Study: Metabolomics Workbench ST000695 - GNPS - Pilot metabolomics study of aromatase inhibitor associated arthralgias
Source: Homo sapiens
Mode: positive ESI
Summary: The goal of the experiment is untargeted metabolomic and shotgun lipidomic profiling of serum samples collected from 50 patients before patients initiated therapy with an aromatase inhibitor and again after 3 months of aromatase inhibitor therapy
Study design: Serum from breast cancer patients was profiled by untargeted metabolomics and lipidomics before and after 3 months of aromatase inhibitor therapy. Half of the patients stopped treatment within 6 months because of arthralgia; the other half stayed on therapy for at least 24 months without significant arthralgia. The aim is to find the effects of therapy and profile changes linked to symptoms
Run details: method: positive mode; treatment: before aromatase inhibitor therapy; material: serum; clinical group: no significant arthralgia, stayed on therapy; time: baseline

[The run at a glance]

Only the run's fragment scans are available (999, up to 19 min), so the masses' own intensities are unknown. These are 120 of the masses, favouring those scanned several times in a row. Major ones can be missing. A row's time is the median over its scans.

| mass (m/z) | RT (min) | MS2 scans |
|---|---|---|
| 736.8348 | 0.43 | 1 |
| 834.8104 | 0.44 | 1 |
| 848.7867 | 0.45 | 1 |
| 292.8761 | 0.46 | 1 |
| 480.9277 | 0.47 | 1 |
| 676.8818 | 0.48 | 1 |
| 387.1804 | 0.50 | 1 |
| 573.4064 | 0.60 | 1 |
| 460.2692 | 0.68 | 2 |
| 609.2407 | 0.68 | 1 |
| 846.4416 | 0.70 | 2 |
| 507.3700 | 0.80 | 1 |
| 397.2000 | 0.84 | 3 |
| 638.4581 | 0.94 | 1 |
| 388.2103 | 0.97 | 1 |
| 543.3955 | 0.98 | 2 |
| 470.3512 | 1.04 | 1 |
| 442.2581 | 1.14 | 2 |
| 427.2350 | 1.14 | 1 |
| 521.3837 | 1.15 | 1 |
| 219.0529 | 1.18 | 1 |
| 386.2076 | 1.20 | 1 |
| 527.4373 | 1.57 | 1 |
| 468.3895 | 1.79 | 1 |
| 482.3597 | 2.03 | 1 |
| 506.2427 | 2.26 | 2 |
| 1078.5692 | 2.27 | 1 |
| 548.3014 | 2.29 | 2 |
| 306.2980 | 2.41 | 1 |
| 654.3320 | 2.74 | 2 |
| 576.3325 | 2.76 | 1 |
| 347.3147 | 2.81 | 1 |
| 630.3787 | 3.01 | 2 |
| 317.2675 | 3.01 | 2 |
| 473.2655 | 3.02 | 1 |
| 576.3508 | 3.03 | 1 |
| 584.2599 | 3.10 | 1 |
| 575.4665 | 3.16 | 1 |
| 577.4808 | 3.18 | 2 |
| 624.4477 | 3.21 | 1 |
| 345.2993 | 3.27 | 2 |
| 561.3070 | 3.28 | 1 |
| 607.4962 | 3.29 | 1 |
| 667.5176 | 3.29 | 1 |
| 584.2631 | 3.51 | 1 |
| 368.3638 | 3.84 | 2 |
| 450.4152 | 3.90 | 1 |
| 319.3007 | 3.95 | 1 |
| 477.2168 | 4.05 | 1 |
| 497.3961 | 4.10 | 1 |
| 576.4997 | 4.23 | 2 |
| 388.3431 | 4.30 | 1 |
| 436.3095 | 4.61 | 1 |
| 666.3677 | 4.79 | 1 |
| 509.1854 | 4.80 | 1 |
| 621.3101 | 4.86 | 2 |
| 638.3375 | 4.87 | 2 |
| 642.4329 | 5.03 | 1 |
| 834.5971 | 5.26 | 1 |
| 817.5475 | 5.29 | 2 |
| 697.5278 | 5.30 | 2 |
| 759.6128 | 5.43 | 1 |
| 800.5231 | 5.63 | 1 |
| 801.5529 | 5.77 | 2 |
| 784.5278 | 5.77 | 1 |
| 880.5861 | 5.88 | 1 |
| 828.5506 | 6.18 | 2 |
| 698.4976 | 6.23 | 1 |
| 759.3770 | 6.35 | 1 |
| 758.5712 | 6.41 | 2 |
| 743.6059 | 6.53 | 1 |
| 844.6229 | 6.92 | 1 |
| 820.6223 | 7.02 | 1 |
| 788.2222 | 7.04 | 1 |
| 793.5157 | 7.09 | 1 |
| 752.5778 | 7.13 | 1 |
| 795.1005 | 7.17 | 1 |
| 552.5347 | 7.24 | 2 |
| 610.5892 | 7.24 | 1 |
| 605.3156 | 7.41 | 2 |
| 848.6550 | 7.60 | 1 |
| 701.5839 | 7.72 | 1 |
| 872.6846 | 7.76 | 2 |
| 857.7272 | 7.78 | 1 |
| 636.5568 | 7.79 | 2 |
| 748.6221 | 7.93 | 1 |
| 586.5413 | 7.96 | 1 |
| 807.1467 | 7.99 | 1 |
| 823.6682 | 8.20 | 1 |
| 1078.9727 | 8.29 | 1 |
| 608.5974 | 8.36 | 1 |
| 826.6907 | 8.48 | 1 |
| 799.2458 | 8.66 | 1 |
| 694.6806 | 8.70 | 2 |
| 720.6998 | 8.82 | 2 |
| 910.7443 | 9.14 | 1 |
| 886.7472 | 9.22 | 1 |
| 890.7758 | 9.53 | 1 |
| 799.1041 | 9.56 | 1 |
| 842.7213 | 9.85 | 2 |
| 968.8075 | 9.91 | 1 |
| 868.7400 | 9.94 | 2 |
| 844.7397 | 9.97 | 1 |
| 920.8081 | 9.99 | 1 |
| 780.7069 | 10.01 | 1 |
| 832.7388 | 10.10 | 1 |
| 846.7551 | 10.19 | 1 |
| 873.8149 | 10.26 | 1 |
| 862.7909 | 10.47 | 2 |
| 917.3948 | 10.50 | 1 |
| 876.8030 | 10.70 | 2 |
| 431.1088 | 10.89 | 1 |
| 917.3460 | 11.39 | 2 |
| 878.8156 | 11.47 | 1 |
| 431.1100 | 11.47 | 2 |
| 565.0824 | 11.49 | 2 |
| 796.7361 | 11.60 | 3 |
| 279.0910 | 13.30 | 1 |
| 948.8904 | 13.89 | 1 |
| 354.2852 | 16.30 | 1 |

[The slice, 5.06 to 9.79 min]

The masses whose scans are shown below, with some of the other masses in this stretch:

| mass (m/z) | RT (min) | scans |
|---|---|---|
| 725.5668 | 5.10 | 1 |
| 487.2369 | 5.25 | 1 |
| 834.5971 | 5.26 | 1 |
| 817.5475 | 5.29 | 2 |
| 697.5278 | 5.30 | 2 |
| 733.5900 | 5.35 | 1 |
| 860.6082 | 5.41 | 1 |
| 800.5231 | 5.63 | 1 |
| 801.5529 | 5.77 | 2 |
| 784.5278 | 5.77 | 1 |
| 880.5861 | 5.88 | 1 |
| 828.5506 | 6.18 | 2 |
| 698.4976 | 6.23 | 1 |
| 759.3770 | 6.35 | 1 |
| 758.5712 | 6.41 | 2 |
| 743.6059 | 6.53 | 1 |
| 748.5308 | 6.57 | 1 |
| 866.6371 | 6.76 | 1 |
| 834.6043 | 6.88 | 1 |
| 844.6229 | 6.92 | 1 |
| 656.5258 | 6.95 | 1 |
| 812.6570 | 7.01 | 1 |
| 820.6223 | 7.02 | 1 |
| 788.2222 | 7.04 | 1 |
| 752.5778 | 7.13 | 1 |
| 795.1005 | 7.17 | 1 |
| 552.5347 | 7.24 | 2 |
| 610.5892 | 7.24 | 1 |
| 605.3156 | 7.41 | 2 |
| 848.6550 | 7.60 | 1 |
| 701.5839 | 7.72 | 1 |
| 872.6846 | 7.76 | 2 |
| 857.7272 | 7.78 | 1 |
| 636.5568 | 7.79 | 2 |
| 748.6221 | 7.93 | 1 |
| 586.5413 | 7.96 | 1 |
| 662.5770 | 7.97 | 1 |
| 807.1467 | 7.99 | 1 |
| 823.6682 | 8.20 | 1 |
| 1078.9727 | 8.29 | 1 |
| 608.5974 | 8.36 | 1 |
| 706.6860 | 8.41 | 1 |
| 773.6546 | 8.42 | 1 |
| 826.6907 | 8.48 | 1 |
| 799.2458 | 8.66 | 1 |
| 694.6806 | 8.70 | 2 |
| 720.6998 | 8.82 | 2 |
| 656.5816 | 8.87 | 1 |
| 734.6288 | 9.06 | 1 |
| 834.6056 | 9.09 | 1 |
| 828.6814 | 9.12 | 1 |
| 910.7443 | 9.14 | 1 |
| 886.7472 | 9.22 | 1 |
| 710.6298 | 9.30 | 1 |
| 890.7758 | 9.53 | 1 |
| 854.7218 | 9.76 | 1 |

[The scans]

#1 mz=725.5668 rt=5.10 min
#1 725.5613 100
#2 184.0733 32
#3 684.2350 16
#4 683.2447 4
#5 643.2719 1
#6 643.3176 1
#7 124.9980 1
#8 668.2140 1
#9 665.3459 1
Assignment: C41H78N2O6P+; most likely C41H77N2O6P as [M+H]+. No structure assigned.
Fragment ions:
- m/z 725.5613 precursor
- m/z 184.0733 C5H15NO4P+

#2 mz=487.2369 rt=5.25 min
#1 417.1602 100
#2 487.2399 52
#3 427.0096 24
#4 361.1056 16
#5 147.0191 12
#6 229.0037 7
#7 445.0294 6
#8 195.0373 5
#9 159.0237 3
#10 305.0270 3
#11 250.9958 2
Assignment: C24H41O6P2+; most likely C24H40O6P2 as [M+H]+. No structure assigned. This scan alone may not settle the call.
Possible structures for C24H40O6P2 [M+H]+ (probability):
- CC(C)(C)COP1OCC2(CO1)COP(Oc1ccc(C(C)(C)C)cc1C(C)(C)C)OC2 (in silico), p=0.15
- none of these, p=0.85
Fragment ions:
- m/z 487.2399 precursor
- m/z 417.1602 C19H31O6P2+ (C5H10 lost)
- m/z 229.0037 C5H11O6P2+

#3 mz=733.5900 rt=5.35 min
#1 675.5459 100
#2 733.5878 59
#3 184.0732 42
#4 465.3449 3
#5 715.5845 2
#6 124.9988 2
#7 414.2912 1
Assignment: Ion formula probably C40H82N2O7P+. This scan alone may not settle the call.
Fragment ions:
- m/z 733.5878 precursor
- m/z 675.5459 C37H76N2O6P+ (C3H6O lost)
- m/z 184.0732 C5H15NO4P+

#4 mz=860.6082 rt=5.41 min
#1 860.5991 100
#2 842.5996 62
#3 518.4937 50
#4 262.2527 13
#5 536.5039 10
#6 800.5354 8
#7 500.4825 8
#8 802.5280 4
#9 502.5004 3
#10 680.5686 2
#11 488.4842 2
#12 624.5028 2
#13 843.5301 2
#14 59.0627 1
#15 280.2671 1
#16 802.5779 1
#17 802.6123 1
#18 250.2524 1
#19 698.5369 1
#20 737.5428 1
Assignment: Level 3: C46H85NO13 | [M+H]+ | Hex2Cer 18:2;O2/16:0 or isomer.
Fragment ions:
- m/z 842.5996 C46H84NO12+ (H2O lost)
- m/z 536.5039 C34H66NO3+
- m/z 518.4937 C34H64NO2+
- m/z 502.5004 C34H64NO+
- m/z 500.4825 C34H62NO+
- m/z 488.4842 C33H62NO+
- m/z 262.2527 C18H32N+
- m/z 250.2524 C17H32N+

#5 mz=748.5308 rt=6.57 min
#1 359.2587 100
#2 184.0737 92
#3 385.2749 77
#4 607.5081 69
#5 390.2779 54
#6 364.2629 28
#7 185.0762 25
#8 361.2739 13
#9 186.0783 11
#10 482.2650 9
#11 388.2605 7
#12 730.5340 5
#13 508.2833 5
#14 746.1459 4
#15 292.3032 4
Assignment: Composition C43H75NO7P+; not identified further.
Fragment ions:
- m/z 508.2833 C27H43NO6P+
- m/z 482.2650 C25H41NO6P+
- m/z 388.2605 C20H39NO4P+
- m/z 361.2739 C23H37O3+
- m/z 359.2587 C23H35O3+
- m/z 184.0737 C5H15NO4P+

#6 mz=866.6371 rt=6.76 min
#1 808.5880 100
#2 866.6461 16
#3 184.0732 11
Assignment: Ion formula probably C42H92NO16+. Another ion of the same compound would help confirm this. Some main peaks are unassigned, so the spectrum may be mixed.

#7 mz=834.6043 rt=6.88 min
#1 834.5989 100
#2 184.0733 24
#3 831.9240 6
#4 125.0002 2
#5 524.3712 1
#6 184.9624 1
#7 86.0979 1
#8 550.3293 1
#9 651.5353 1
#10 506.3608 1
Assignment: Fragments are those of a phosphatidylcholine. Mass fits PC 40:6, C48H84NO8P, as [M+H]+.
Fragment ions:
- m/z 834.5989 precursor
- m/z 184.0733 C5H15NO4P+
- m/z 125.0002 C2H6O4P+

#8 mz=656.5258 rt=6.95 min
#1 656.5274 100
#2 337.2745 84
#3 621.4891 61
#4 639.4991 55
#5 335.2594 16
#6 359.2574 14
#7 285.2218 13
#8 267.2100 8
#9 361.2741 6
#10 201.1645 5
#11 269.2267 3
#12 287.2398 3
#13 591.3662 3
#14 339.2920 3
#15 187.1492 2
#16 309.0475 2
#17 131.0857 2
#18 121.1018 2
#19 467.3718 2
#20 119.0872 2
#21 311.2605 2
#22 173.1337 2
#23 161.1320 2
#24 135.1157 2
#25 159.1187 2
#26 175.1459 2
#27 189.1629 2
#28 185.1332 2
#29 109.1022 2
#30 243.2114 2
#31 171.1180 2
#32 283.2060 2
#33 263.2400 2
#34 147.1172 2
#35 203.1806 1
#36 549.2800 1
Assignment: [M+NH4]+ of DG 38:7, C41H66O5 (rule-based lipid annotation). Sum composition; the individual chains are not resolved.
Fragment ions:
- m/z 656.5274 precursor
- m/z 639.4991 C41H67O5+ (NH3 lost)
- m/z 621.4891 C41H65O4+ (H2O + NH3 lost)
- m/z 361.2741 C23H37O3+
- m/z 359.2574 C23H35O3+
- m/z 337.2745 C21H37O3+
- m/z 335.2594 C21H35O3+
- m/z 285.2218 C20H29O+
- m/z 267.2100 C20H27+
- m/z 201.1645 C15H21+

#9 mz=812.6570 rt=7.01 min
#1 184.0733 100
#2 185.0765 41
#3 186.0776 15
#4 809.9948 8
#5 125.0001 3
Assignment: Level 4: C47H91NO7P+.
Fragment ions:
- m/z 184.0733 C5H15NO4P+

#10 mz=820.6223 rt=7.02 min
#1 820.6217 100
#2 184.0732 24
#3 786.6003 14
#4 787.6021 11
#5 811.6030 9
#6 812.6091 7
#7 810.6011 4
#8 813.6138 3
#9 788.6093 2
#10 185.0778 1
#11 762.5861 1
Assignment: Level 3: PC O-40:6 | C48H86NO7P | [M+H]+.
Fragment ions:
- m/z 820.6217 precursor
- m/z 184.0732 C5H15NO4P+

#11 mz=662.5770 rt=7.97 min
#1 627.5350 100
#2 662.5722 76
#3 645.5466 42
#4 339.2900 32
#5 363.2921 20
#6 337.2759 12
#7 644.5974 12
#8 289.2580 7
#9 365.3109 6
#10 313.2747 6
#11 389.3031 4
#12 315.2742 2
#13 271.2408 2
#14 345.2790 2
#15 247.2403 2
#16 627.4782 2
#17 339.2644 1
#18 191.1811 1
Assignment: C41H76NO5+; most likely C41H72O5 as [M+NH4]+. No structure assigned. Likely class: Glycerolipids.
Fragment ions:
- m/z 662.5722 precursor
- m/z 645.5466 C41H73O5+ (NH3 lost)
- m/z 627.5350 C41H71O4+ (H2O + NH3 lost)
- m/z 363.2921 C23H39O3+
- m/z 339.2900 C21H39O3+
- m/z 337.2759 C21H37O3+
- m/z 313.2747 C19H37O3+

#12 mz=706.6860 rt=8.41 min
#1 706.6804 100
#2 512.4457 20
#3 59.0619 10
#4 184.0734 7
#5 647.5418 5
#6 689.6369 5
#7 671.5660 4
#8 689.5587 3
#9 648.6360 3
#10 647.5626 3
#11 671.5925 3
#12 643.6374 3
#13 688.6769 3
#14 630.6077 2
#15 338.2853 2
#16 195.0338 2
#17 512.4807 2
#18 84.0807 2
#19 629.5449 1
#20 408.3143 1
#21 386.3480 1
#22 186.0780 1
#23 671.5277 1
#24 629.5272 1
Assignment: Mass differences fit H2O to 688.6769. Fragments with one fitting formula: 84.0807 C5H10N+. No formula scored well. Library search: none.

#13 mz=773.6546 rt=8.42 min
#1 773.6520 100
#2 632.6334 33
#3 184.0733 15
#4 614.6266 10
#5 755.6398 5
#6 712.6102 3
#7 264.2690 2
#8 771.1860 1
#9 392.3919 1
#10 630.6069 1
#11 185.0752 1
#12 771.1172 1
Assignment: Composition C44H90N2O6P+; not identified further.
Fragment ions:
- m/z 773.6520 precursor
- m/z 755.6398 C44H88N2O5P+ (H2O lost)
- m/z 632.6334 C42H82NO2+ (C2H8NO4P lost)
- m/z 614.6266 C42H80NO+
- m/z 264.2690 C18H34N+
- m/z 184.0733 C5H15NO4P+

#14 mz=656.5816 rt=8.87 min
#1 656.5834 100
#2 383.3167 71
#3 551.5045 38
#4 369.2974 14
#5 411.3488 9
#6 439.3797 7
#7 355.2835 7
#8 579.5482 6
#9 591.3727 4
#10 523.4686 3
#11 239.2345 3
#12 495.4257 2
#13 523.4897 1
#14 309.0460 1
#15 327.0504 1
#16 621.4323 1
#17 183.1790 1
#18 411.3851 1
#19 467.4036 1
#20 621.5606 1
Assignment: C39H78NO6+; most likely C39H74O6 as [M+NH4]+. No structure assigned.
Fragment ions:
- m/z 656.5834 precursor
- m/z 551.5045 C35H67O4+ (C4H11NO2 lost)
- m/z 439.3797 C27H51O4+
- m/z 411.3488 C25H47O4+
- m/z 383.3167 C23H43O4+
- m/z 355.2835 C21H39O4+

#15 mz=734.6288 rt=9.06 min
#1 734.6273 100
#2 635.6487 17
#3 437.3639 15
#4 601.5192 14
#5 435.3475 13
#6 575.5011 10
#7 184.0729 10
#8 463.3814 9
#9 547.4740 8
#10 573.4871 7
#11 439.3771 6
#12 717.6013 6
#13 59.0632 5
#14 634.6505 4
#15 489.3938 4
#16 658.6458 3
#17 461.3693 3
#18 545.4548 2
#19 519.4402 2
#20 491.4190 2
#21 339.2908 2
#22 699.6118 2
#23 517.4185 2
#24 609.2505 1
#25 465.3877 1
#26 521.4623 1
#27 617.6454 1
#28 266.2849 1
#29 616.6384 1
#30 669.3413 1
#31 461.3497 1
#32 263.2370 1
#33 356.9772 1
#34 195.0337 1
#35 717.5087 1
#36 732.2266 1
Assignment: Level 4: C45H84NO6+.
Fragment ions:
- m/z 734.6273 precursor
- m/z 717.6013 C45H81O6+ (NH3 lost)
- m/z 634.6505 C42H84NO2+ (C3O4 lost)
- m/z 616.6384 C42H82NO+ (C3H2O5 lost)
- m/z 601.5192 C39H69O4+ (C6H15NO2 lost)
- m/z 575.5011 C37H67O4+ (C8H17NO2 lost)
- m/z 573.4871 C37H65O4+ (C8H19NO2 lost)
- m/z 547.4740 C35H63O4+ (C10H21NO2 lost)
- m/z 545.4548 C35H61O4+ (C10H23NO2 lost)
- m/z 519.4402 C33H59O4+
- m/z 489.3938 C31H53O4+
- m/z 463.3814 C29H51O4+
- m/z 439.3771 C27H51O4+
- m/z 437.3639 C27H49O4+
- m/z 435.3475 C27H47O4+
- m/z 339.2908 C21H39O3+
- m/z 266.2849 C18H36N+
- m/z 263.2370 C18H31O+

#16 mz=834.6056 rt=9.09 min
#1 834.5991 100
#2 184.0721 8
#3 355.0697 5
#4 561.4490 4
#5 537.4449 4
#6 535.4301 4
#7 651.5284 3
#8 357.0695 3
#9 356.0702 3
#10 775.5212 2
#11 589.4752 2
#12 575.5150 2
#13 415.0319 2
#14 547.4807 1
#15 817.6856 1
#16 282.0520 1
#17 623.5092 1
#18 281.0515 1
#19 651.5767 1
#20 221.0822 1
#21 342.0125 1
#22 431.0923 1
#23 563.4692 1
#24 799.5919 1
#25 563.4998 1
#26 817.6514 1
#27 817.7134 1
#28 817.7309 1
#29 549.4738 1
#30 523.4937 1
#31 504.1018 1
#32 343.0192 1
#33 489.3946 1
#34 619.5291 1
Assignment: [M+H]+ of PC 40:6, C48H84NO8P (rule-based lipid annotation).
Fragment ions:
- m/z 834.5991 precursor
- m/z 799.5919 C48H82NO6P+•
- m/z 623.5092 C41H67O4+
- m/z 589.4752 C37H66O3P+
- m/z 575.5150 C34H72O4P+
- m/z 563.4692 C35H63O5+
- m/z 561.4490 C35H61O5+
- m/z 537.4449 C33H62O3P+
- m/z 535.4301 C33H60O3P+
- m/z 489.3946 C31H53O4+
- m/z 282.0520 C12H13NO5P+
- m/z 221.0822 C12H13O4+

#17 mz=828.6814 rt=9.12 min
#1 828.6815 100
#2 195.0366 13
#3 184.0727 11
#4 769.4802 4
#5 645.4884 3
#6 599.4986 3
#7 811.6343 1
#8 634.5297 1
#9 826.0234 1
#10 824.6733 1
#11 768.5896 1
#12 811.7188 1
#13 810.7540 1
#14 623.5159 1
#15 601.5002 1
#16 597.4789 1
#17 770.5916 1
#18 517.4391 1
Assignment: [M+H]+ of PC O-40:2, C48H94NO7P (rule-based lipid annotation). Sum composition; the individual chains are not resolved.
Fragment ions:
- m/z 828.6815 precursor
- m/z 645.4884 C36H70O7P+ (C12H25N lost)
- m/z 623.5159 C38H72O4P+
- m/z 517.4391 C30H62O4P+
- m/z 184.0727 C5H15NO4P+

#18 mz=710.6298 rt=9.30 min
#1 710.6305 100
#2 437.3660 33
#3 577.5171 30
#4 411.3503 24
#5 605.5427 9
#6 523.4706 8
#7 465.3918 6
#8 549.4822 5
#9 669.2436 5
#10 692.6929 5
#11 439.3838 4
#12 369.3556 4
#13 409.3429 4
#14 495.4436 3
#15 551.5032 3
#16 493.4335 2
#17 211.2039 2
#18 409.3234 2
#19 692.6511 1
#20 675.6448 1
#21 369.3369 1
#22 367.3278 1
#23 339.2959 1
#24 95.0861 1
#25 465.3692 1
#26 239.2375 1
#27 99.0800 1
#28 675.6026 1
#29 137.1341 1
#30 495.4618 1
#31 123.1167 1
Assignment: Composition C43H84NO6+; not identified further. Likely class: Glycerolipids.
Fragment ions:
- m/z 710.6305 precursor
- m/z 605.5427 C38H71NO4+•
- m/z 577.5171 C37H69O4+ (C6H15NO2 lost)
- m/z 551.5032 C35H67O4+ (C8H17NO2 lost)
- m/z 523.4706 C33H63O4+ (C10H21NO2 lost)
- m/z 495.4436 C31H59O4+
- m/z 465.3918 C29H53O4+
- m/z 437.3660 C27H49O4+
- m/z 411.3503 C25H47O4+

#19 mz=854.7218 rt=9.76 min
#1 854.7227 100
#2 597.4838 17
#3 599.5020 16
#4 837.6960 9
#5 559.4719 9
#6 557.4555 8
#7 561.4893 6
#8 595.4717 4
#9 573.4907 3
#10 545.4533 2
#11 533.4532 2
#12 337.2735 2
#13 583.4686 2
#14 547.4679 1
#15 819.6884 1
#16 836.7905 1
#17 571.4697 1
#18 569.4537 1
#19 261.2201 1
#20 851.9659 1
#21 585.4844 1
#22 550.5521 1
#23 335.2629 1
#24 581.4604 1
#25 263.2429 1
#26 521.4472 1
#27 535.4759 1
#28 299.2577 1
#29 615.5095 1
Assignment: Lipid: TG 51:6 (C54H92O6, [M+NH4]+). Only the total of carbons and double bonds is known.
Fragment ions:
- m/z 854.7227 precursor
- m/z 837.6960 C54H93O6+ (NH3 lost)
- m/z 819.6884 C54H91O5+ (H2O + NH3 lost)
- m/z 599.5020 C39H67O4+
- m/z 595.4717 C39H63O4+
- m/z 573.4907 C37H65O4+
- m/z 571.4697 C37H63O4+
- m/z 561.4893 C36H65O4+
- m/z 559.4719 C36H63O4+
- m/z 557.4555 C36H61O4+
- m/z 337.2735 C21H37O3+
- m/z 261.2201 C18H29O+

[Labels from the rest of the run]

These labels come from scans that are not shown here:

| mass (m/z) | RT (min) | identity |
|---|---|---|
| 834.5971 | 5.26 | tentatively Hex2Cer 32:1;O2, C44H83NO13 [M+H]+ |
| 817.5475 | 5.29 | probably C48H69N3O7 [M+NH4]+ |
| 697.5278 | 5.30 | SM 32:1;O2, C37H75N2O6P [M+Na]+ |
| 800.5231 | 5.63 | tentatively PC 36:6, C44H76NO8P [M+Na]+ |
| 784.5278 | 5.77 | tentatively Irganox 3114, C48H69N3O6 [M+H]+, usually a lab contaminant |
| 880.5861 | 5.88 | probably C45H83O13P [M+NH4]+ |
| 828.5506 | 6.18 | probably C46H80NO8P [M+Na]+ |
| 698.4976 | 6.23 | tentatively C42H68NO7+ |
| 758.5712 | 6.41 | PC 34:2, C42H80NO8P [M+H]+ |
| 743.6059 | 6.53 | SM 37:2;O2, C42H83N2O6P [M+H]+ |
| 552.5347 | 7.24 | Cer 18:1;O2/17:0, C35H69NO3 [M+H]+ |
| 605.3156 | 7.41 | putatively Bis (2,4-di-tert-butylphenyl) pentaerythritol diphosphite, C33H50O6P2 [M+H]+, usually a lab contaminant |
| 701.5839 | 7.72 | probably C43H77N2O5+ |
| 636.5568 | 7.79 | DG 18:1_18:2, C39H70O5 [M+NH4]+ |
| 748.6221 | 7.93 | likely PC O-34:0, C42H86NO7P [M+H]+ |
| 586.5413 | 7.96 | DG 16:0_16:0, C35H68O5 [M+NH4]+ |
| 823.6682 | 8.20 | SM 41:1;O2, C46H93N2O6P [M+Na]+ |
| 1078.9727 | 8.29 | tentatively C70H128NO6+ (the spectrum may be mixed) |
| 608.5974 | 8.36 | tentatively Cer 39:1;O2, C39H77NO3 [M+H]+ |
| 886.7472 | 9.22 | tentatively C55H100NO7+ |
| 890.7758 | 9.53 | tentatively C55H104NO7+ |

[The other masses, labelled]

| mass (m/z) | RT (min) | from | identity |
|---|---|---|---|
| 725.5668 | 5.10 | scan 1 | probably C41H77N2O6P [M+H]+ |
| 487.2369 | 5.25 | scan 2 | probably C24H40O6P2 [M+H]+ |
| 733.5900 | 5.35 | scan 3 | tentatively C40H82N2O7P+ |
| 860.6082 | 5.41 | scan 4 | tentatively Hex2Cer 18:2;O2/16:0 or an isomer, C46H85NO13 [M+H]+ |
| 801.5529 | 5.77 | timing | probably [M+NH4]+ of the molecule that gives 784.5278 (tentatively Irganox 3114), usually a lab contaminant |
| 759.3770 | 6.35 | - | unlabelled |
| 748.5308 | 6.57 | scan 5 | C43H75NO7P+ |
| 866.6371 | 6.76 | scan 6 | tentatively C42H92NO16+ (the spectrum may be mixed) |
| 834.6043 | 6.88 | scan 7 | PC 40:6, C48H84NO8P [M+H]+ |
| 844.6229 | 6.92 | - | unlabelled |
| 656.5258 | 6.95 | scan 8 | DG 38:7, C41H66O5 [M+NH4]+ |
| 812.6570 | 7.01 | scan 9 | C47H91NO7P+ |
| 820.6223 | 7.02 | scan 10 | PC O-40:6, C48H86NO7P [M+H]+ |
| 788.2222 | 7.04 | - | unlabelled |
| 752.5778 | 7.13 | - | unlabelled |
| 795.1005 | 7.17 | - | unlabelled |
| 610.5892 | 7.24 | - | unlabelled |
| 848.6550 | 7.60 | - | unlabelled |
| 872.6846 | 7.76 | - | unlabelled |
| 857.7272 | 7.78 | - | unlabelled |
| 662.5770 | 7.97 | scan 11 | probably C41H72O5 [M+NH4]+ |
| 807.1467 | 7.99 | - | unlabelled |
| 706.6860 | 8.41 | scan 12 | unlabelled |
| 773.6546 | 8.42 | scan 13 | C44H90N2O6P+ |
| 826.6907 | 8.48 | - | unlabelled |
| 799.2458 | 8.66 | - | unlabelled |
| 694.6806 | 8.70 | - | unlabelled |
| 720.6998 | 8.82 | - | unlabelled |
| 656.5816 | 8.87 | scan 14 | probably C39H74O6 [M+NH4]+ |
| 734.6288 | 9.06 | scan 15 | C45H84NO6+ |
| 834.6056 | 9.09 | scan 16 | PC 40:6, C48H84NO8P [M+H]+ |
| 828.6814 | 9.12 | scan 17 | PC O-40:2, C48H94NO7P [M+H]+ |
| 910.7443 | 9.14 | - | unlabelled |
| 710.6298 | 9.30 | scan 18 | C43H84NO6+ |
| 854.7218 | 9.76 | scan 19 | TG 51:6, C54H92O6 [M+NH4]+ |

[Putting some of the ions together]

- At 5.77 min, 2 masses probably come from one molecule, tentatively Irganox 3114 (C48H69N3O6), usually a lab contaminant: 784.5278 [M+H]+ and 801.5529 [M+NH4]+.